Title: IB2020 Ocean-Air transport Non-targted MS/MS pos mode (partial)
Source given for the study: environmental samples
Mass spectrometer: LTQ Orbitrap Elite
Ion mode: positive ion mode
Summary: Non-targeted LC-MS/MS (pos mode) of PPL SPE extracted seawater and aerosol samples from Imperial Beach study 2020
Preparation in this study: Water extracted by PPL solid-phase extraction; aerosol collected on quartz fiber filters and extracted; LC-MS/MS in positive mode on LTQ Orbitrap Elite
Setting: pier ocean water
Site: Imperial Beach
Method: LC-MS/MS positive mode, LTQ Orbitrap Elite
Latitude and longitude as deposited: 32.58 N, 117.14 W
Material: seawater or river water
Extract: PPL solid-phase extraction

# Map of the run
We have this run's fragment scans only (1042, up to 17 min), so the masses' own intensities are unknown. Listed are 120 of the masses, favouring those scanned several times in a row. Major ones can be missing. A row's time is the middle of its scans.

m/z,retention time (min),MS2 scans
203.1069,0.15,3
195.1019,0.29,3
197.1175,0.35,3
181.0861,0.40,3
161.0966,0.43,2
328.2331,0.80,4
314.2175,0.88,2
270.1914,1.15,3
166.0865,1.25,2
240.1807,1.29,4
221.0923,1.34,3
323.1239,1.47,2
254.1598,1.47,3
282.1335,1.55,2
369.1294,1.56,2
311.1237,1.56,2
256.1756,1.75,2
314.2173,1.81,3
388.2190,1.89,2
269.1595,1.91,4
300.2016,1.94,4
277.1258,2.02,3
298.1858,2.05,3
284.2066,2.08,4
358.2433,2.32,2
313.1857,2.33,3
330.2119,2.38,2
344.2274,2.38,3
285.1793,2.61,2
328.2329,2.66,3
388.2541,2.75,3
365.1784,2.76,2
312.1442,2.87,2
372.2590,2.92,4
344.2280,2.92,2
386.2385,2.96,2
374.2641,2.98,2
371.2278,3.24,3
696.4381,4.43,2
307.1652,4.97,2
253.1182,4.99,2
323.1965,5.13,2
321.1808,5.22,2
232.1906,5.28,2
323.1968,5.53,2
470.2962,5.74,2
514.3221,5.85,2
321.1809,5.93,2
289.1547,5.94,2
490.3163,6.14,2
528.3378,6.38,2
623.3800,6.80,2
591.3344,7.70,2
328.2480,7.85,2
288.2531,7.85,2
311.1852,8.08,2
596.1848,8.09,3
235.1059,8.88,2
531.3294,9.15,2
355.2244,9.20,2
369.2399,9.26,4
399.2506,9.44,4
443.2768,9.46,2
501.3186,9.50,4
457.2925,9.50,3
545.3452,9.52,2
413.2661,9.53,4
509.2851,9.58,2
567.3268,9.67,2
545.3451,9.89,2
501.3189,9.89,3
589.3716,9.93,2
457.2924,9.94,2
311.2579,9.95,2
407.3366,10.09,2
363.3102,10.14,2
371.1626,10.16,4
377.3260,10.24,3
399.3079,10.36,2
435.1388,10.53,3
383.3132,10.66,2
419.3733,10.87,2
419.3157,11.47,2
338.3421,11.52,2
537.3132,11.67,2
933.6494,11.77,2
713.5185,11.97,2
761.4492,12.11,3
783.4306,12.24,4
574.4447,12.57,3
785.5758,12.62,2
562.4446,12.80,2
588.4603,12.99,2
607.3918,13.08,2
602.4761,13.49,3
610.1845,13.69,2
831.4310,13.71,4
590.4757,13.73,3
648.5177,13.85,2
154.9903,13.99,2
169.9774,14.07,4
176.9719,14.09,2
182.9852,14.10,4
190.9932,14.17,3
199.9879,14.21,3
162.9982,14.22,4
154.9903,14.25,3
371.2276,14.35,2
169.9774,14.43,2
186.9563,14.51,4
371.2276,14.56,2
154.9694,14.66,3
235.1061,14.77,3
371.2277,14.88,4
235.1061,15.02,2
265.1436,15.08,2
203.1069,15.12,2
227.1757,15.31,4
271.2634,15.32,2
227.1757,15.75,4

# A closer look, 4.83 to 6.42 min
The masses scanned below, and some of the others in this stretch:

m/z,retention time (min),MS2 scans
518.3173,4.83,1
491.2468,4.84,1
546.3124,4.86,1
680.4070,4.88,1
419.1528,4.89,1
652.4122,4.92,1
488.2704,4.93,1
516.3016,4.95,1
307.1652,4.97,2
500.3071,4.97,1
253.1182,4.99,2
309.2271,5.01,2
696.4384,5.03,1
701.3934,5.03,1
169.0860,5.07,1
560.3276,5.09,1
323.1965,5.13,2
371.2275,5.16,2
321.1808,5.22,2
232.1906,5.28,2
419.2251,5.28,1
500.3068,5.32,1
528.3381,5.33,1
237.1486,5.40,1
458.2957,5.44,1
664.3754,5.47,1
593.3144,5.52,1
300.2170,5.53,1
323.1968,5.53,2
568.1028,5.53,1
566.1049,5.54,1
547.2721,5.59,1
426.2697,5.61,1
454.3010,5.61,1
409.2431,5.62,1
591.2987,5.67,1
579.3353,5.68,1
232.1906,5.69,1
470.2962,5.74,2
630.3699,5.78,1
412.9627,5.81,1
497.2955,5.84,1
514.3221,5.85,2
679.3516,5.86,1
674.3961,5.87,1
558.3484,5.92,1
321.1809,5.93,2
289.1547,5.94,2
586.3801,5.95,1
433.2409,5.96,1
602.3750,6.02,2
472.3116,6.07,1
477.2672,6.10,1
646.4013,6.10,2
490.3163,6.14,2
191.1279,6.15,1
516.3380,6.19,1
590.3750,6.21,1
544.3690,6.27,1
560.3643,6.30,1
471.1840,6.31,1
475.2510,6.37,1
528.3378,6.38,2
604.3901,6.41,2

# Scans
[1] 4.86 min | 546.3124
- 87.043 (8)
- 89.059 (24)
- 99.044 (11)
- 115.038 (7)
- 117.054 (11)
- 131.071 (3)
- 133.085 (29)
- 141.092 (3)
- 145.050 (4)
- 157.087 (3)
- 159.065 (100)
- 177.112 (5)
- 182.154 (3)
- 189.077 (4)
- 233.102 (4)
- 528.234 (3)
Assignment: Likely formula C23H44O13 ([M+NH4]+, ion C23H48NO13+). This scan alone may not settle the call. Confidence 0.86.
Peaks:
  233.102 C10H17O6+
  159.065 C7H11O4+
  133.085 C6H13O3+
  117.054 C5H9O3+
  115.038 C5H7O3+
  99.044 C5H7O2+
  89.059 C4H9O2+
  87.043 C4H7O2+

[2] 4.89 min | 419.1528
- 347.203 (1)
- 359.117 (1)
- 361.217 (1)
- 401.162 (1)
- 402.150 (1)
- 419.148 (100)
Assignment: Ion formula probably C16H28NaO11+. This ion alone may not settle the call.

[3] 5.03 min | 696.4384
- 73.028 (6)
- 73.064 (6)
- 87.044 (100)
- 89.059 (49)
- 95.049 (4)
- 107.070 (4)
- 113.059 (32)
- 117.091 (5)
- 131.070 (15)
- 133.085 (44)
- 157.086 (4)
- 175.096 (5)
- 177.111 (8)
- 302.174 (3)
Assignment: Tentatively HO-PEG15-OH, OCCOCCOCCOCCOCCOCCOCCOCCOCCOCCOCCOCCOCCOCCOCCO (C30H62O16, [M+NH4]+). Confidence 0.54.
Peaks:
  177.111 C8H17O4+
  175.096 C8H15O4+
  157.086 C8H13O3+
  133.085 C6H13O3+
  131.070 C6H11O3+
  117.091 C6H13O2+
  113.059 C6H9O2+
  95.049 C6H7O+
  89.059 C4H9O2+
  87.044 C4H7O2+
  73.064 C4H9O+
  73.028 C3H5O2+
Possible structures for C30H62O16 [M+NH4]+ (probability):
  HO-PEG15-OH, OCCOCCOCCOCCOCCOCCOCCOCCOCCOCCOCCOCCOCCOCCOCCO, p=54%
  COC(COCCOCCOCCOCCOCCOCCOCCOCCOCCOCCOCCOCCOCCO)OC (in silico), p=3%
  none of these, p=43%

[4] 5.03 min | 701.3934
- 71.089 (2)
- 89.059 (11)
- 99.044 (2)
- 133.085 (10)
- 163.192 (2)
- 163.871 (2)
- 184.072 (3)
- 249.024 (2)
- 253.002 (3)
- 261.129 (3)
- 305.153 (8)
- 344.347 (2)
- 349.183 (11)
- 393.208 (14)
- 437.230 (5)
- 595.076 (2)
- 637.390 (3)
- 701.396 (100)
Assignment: Appears at about the same time as scan 3, and the two masses fit one molecule, C30H62O16, as [M+NH4]+ there and [M+Na]+ here. Going by this scan only: Fragments with one fitting formula: 133.085 C6H13O3+, 99.044 C5H7O2+, 89.059 C4H9O2+. Commonly read as 133.085 (polyethylene glycol unit), 89.059 (polyethylene glycol unit), though other structures fit.

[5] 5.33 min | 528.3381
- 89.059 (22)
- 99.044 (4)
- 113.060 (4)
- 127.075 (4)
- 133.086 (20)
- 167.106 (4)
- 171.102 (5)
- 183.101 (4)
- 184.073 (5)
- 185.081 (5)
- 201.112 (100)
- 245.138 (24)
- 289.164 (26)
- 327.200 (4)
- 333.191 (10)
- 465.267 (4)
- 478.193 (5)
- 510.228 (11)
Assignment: Likely formula C24H46O11 ([M+NH4]+, ion C24H50NO11+). Confidence 0.89.
Peaks:
  327.200 C14H31O8+
  289.164 C14H25O6+
  245.138 C12H21O5+
  201.112 C10H17O4+
  185.081 C9H13O4+
  183.101 C10H15O3+
  171.102 C9H15O3+
  167.106 C10H15O2+
  133.086 C6H13O3+
  99.044 C5H7O2+
  89.059 C4H9O2+

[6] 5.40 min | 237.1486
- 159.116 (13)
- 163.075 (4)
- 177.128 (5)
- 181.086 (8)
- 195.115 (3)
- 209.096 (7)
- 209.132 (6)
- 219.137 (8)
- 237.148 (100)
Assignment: Likely formula C14H20O3 ([M+H]+, ion C14H21O3+). Confidence 0.90.
Peaks:
  237.148 precursor
  219.137 C14H19O2+
  181.086 C10H13O3+
  163.075 C10H11O2+
  159.116 C12H15+

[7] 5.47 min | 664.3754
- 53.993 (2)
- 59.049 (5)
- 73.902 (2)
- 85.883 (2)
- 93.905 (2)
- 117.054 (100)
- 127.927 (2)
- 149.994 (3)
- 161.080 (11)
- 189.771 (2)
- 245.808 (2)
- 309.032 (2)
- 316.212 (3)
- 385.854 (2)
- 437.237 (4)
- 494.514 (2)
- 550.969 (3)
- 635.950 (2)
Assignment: Likely formula C28H54O16 ([M+NH4]+, ion C28H58NO16+). This scan alone may not settle the call. Confidence 0.93.
Peaks:
  161.080 C7H13O4+
  117.054 C5H9O3+
  59.049 C3H7O+
Possible structures for C28H54O16 [M+NH4]+ (probability):
  COC(=O)COCCOCCOCCOCCOCCOCCOCCOCCOCCOCCOCCOCC(=O)OC, p=42%
  O=C(O)CCOCCOCCOCCOCCOCCOCCOCCOCCOCCOCCOCCOCCC(=O)O, p=18%
  none of these, p=40%

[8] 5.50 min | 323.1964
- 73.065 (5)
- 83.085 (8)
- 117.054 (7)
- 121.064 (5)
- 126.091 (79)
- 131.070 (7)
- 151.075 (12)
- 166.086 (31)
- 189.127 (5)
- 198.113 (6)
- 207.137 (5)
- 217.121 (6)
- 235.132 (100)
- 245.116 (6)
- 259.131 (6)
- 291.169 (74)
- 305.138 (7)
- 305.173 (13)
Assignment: Ion formula probably C17H27N2O4+. Confidence 0.59.
Peaks:
  291.169 C16H23N2O3+
  259.131 C16H19O3+
  245.116 C15H17O3+
  235.132 C14H19O3+
  217.121 C14H17O2+
  207.137 C13H19O2+
  198.113 C10H16NO3+
  189.127 C13H17O+
  166.086 C9H12NO2+
  151.075 C9H11O2+
  131.070 C6H11O3+
  126.091 C7H12NO+
  121.064 C8H9O+
  117.054 C5H9O3+
  83.085 C6H11+
  73.065 C4H9O+

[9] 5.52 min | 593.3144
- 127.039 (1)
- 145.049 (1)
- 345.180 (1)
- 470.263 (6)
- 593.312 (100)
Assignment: Composition C26H50NaO13+; not identified further. This ion alone may not settle the call.

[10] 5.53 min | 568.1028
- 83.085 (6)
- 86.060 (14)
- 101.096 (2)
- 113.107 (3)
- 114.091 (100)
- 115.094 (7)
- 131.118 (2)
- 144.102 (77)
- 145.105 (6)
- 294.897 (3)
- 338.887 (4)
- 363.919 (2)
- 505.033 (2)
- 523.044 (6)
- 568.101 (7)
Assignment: Fragments with one fitting formula: 144.102 C7H14NO2+, 114.091 C6H12NO+, 86.060 C4H8NO+, 83.085 C6H11+.

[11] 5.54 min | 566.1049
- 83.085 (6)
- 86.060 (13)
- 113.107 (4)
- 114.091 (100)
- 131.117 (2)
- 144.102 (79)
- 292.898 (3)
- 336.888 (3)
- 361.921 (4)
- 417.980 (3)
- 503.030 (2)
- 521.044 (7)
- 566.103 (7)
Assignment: Fragments with one fitting formula: 144.102 C7H14NO2+, 114.091 C6H12NO+, 86.060 C4H8NO+, 83.085 C6H11+.

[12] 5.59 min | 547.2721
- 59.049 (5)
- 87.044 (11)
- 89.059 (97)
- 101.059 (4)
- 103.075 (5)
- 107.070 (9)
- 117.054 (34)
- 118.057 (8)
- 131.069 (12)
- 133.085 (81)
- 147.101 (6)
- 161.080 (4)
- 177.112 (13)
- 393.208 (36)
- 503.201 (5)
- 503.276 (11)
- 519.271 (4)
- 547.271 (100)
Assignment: Ion formula probably C24H44NaO12+. This scan alone may not settle the call. Confidence 0.74.
Peaks:
  547.271 precursor
  393.208 C16H34NaO9+
  177.112 C8H17O4+
  147.101 C7H15O3+
  133.085 C6H13O3+
  131.069 C6H11O3+
  117.054 C5H9O3+
  107.070 C4H11O3+
  103.075 C5H11O2+
  101.059 C5H9O2+
  89.059 C4H9O2+
  87.044 C4H7O2+
  59.049 C3H7O+

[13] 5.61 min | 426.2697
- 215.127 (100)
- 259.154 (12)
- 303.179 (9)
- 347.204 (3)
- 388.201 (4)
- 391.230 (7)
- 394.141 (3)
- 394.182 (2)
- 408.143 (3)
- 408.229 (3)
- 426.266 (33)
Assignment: Likely formula C19H36O9 ([M+NH4]+, ion C19H40NO9+). Confidence 0.85.
Peaks:
  426.266 precursor
  391.230 C19H35O8+
  215.127 C11H19O4+
Possible structures for C19H36O9 [M+NH4]+ (probability):
  O=C(O)CCCCCCCC(=O)OCCOCCOCCOCCOCCO (in silico), p=21%
  none of these, p=79%

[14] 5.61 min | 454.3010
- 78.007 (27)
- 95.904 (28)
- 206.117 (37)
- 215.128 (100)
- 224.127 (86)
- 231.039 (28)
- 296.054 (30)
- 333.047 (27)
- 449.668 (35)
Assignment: Ion formula probably C21H44NO9+. This scan alone may not settle the call. Confidence 0.75.
Peaks:
  224.127 C12H18NO3+
  215.128 C11H19O4+
  206.117 C12H16NO2+

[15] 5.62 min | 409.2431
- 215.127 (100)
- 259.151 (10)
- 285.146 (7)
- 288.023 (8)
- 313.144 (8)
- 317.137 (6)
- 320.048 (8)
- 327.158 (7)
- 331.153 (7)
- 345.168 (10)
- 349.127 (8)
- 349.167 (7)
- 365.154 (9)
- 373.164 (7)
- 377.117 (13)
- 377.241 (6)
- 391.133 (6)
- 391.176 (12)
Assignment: Appears at about the same time as scan 13, and the two masses fit one molecule, C19H36O9, as [M+NH4]+ there and [M+H]+ here. That would make the ion C19H37O9+.
Peaks:
  215.127 C11H19O4+

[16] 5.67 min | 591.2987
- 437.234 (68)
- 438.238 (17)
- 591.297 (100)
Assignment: Likely formula C26H48O13 ([M+Na]+, ion C26H48NaO13+). This ion alone may not settle the call. Confidence 0.73.
Peaks:
  591.297 precursor
  437.234 C18H38NaO10+

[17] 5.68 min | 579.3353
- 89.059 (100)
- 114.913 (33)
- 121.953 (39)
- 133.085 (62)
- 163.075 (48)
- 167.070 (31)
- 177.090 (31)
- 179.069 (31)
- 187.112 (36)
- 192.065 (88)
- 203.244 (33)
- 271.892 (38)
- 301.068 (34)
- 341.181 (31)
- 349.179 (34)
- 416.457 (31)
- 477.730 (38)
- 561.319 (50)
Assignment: Composition C26H52NaO12+; not identified further. This ion alone may not settle the call.

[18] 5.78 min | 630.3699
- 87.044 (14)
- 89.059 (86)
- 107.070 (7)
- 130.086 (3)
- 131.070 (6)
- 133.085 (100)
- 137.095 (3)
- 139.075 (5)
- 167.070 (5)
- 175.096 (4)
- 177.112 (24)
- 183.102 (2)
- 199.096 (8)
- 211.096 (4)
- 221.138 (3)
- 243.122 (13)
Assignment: Ion formula probably C28H56NO14+. Confidence 0.64.
Peaks:
  243.122 C12H19O5+
  199.096 C10H15O4+
  177.112 C8H17O4+
  175.096 C8H15O4+
  167.070 C9H11O3+
  139.075 C8H11O2+
  133.085 C6H13O3+
  131.070 C6H11O3+
  107.070 C4H11O3+
  89.059 C4H9O2+
  87.044 C4H7O2+

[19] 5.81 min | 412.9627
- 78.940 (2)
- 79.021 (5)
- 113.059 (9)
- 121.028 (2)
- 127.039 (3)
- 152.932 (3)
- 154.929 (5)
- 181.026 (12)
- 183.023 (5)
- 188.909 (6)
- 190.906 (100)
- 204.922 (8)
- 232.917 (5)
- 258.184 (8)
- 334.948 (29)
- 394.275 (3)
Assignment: Likely inorganic or metal-containing ion. Confidence 0.80.

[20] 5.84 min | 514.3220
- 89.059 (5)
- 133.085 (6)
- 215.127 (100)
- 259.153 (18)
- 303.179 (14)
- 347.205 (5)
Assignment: Likely formula C23H44O11 ([M+NH4]+, ion C23H48NO11+). Confidence 0.88.
Peaks:
  259.153 C13H23O5+
  215.127 C11H19O4+
  133.085 C6H13O3+
  89.059 C4H9O2+
Possible structures for C23H44O11 [M+NH4]+ (probability):
  O=C(O)CCCCCCCC(=O)OCCOCCOCCOCCOCCOCCOCCO (in silico), p=15%
  O=C(CCCCCCCC(=O)OCCOCCOCCOCCO)OCCOCCOCCO (in silico), p=7%
  none of these, p=78%

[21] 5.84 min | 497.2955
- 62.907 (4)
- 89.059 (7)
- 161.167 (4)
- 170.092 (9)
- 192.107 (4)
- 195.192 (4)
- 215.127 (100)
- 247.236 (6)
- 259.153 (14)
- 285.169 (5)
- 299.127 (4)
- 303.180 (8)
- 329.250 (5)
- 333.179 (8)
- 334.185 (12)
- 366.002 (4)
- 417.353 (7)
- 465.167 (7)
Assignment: Appears at about the same time as scan 20, and together they fit one molecule, C23H44O11, as [M+NH4]+ there and [M+H]+ here. That would make the ion C23H45O11+.
Peaks:
  303.180 C15H27O6+
  259.153 C13H23O5+
  215.127 C11H19O4+
  89.059 C4H9O2+
Possible structures for C23H44O11 [M+H]+ (probability):
  O=C(CCCCCCCC(=O)OCCOCCOCCOCCO)OCCOCCOCCO (in silico), p=6%
  O=C(O)CCCCCCCC(=O)OCCOCCOCCOCCOCCOCCOCCO (in silico), p=4%
  none of these, p=90%

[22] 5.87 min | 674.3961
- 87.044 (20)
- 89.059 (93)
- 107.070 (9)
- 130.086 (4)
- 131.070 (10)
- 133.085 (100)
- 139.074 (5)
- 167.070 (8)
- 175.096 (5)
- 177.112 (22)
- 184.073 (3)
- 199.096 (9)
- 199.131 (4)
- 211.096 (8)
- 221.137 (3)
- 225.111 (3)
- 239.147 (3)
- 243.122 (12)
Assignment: Candidate ion formulas, none certain: C30H60NO15+, score 0.65. If right, neutral C30H56O15, [M+NH4]+. If C30H60NO15+: fragments: 243.122 C12H19O5+, 211.096 C11H15O4+, 199.131 C11H19O3+, 199.096 C10H15O4+, 177.112 C8H17O4+, 175.096 C8H15O4+, 167.070 C9H11O3+, 139.074 C8H11O2+, 133.085 C6H13O3+, 131.070 C6H11O3+, 107.070 C4H11O3+, 89.059 C4H9O2+, 87.044 C4H7O2+.

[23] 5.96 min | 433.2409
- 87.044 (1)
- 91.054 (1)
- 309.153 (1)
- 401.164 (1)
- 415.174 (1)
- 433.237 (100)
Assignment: Likely formula C19H38O9 ([M+Na]+, ion C19H38NaO9+). This ion alone may not settle the call. Confidence 0.80.
Peaks:
  433.237 precursor
  309.153 C13H25O8+
  91.054 C7H7+
  87.044 C4H7O2+

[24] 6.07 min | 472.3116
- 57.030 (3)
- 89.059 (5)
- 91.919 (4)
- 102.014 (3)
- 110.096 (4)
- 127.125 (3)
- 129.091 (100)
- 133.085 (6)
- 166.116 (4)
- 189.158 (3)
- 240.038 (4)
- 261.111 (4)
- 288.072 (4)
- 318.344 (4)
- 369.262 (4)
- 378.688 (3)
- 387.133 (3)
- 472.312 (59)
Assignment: Likely formula C21H42O10 ([M+NH4]+, ion C21H46NO10+). This scan alone may not settle the call. Confidence 0.92.
Peaks:
  472.312 precursor
  133.085 C6H13O3+
  129.091 C7H13O2+
  89.059 C4H9O2+

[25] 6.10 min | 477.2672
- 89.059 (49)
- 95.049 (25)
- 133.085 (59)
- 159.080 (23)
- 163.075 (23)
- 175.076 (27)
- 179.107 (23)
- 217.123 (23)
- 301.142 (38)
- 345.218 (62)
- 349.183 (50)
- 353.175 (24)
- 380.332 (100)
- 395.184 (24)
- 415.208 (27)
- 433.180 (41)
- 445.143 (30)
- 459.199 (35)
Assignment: Comes out with scan 24, and together they fit one molecule, C21H42O10, as [M+NH4]+ there and [M+Na]+ here. From this scan alone: Fragments with one fitting formula: 133.085 C6H13O3+, 95.049 C6H7O+, 89.059 C4H9O2+. Commonly read as 133.085 (polyethylene glycol unit), 89.059 (polyethylene glycol unit), though other structures fit.

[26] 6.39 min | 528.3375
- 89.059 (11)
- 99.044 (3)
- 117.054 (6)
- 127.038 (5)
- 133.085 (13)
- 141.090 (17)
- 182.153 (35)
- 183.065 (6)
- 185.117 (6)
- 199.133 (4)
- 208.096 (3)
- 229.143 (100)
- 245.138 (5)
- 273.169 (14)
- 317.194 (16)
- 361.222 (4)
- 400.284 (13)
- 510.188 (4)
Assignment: Ion formula probably C24H50NO11+. Confidence 0.81.
Peaks:
  273.169 C14H25O5+
  245.138 C12H21O5+
  229.143 C12H21O4+
  185.117 C10H17O3+
  183.065 C9H11O4+
  182.153 C11H20NO+
  141.090 C8H13O2+
  133.085 C6H13O3+
  127.038 C6H7O3+
  117.054 C5H9O3+
  89.059 C4H9O2+

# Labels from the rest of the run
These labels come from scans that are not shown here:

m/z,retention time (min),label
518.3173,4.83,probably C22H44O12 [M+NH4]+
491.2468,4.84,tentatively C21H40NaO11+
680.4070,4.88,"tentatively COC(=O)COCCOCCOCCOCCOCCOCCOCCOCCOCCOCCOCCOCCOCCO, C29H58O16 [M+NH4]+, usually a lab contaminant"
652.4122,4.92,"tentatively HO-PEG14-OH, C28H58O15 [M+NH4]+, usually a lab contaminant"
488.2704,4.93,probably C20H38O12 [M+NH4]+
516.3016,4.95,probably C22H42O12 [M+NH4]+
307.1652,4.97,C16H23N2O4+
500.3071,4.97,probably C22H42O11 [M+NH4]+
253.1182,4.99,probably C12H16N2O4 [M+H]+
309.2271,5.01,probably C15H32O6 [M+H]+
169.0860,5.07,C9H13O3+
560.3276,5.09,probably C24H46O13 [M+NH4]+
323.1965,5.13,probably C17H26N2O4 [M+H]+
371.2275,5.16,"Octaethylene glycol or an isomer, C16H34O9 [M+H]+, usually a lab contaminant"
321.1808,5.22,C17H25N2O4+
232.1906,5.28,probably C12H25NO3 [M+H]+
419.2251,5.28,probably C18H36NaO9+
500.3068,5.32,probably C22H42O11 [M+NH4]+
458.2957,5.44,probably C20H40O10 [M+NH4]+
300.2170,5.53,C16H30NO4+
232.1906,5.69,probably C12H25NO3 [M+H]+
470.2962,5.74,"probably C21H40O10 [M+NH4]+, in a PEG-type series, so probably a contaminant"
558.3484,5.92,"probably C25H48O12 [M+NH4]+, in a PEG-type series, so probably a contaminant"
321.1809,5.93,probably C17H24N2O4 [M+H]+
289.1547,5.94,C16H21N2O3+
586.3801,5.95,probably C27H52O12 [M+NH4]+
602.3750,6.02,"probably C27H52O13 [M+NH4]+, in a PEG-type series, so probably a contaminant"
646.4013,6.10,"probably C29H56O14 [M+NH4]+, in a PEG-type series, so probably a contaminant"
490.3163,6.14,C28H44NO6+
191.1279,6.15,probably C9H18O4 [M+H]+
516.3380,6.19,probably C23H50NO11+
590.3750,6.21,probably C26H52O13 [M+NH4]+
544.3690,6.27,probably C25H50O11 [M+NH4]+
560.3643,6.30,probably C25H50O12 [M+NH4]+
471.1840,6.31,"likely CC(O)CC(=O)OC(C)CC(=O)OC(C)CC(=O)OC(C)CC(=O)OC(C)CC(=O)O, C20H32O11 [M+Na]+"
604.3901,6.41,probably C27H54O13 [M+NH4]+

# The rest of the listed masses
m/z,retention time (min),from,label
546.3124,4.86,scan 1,probably C23H44O13 [M+NH4]+
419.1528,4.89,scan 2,tentatively C16H28NaO11+
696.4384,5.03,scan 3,"tentatively HO-PEG15-OH, C30H62O16 [M+NH4]+, usually a lab contaminant"
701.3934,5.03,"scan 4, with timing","probably [M+Na]+ of the molecule that gives 696.4384 (tentatively HO-PEG15-OH), usually a lab contaminant"
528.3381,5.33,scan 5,probably C24H46O11 [M+NH4]+
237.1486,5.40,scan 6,probably C14H20O3 [M+H]+
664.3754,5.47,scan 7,probably C28H54O16 [M+NH4]+
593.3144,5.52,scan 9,probably C26H50NaO13+
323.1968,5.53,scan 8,tentatively C17H27N2O4+
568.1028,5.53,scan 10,unknown
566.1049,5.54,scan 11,unknown
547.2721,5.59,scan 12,tentatively C24H44NaO12+
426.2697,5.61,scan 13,"probably C19H36O9 [M+NH4]+, in a PEG-type series, so probably a contaminant"
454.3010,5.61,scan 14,tentatively C21H44NO9+
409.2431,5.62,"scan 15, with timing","probably [M+H]+ of the molecule that gives 426.2697 (C19H36O9), in a PEG-type series, so probably a contaminant"
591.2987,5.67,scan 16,probably C26H48O13 [M+Na]+
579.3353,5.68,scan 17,probably C26H52NaO12+
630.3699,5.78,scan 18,tentatively C28H56NO14+
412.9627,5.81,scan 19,probably an inorganic or metal-containing ion
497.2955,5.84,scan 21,probably C23H44O11 [M+H]+
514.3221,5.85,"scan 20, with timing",probably [M+NH4]+ of the molecule that gives 497.2955 (C23H44O11)
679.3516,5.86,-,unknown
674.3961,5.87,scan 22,unknown
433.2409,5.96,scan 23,probably C19H38O9 [M+Na]+
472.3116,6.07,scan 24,probably C21H42O10 [M+NH4]+
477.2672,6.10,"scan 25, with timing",probably [M+Na]+ of the molecule that gives 472.3116 (C21H42O10)
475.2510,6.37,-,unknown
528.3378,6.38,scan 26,tentatively C24H50NO11+

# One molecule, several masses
- At 5.03 min, 2 masses probably come from one molecule, tentatively HO-PEG15-OH (C30H62O16), usually a lab contaminant: 696.4384 [M+NH4]+ and 701.3934 [M+Na]+.
- At 5.61 min, 2 masses probably come from one molecule, C19H36O9, in a PEG-type series, so probably a contaminant: 426.2697 [M+NH4]+ and 409.2431 [M+H]+.
- At 5.84 min, 2 masses probably come from one molecule, C23H44O11: 497.2955 [M+H]+ and 514.3221 [M+NH4]+.
- At 6.07 min, 2 masses probably come from one molecule, C21H42O10: 472.3116 [M+NH4]+ and 477.2672 [M+Na]+.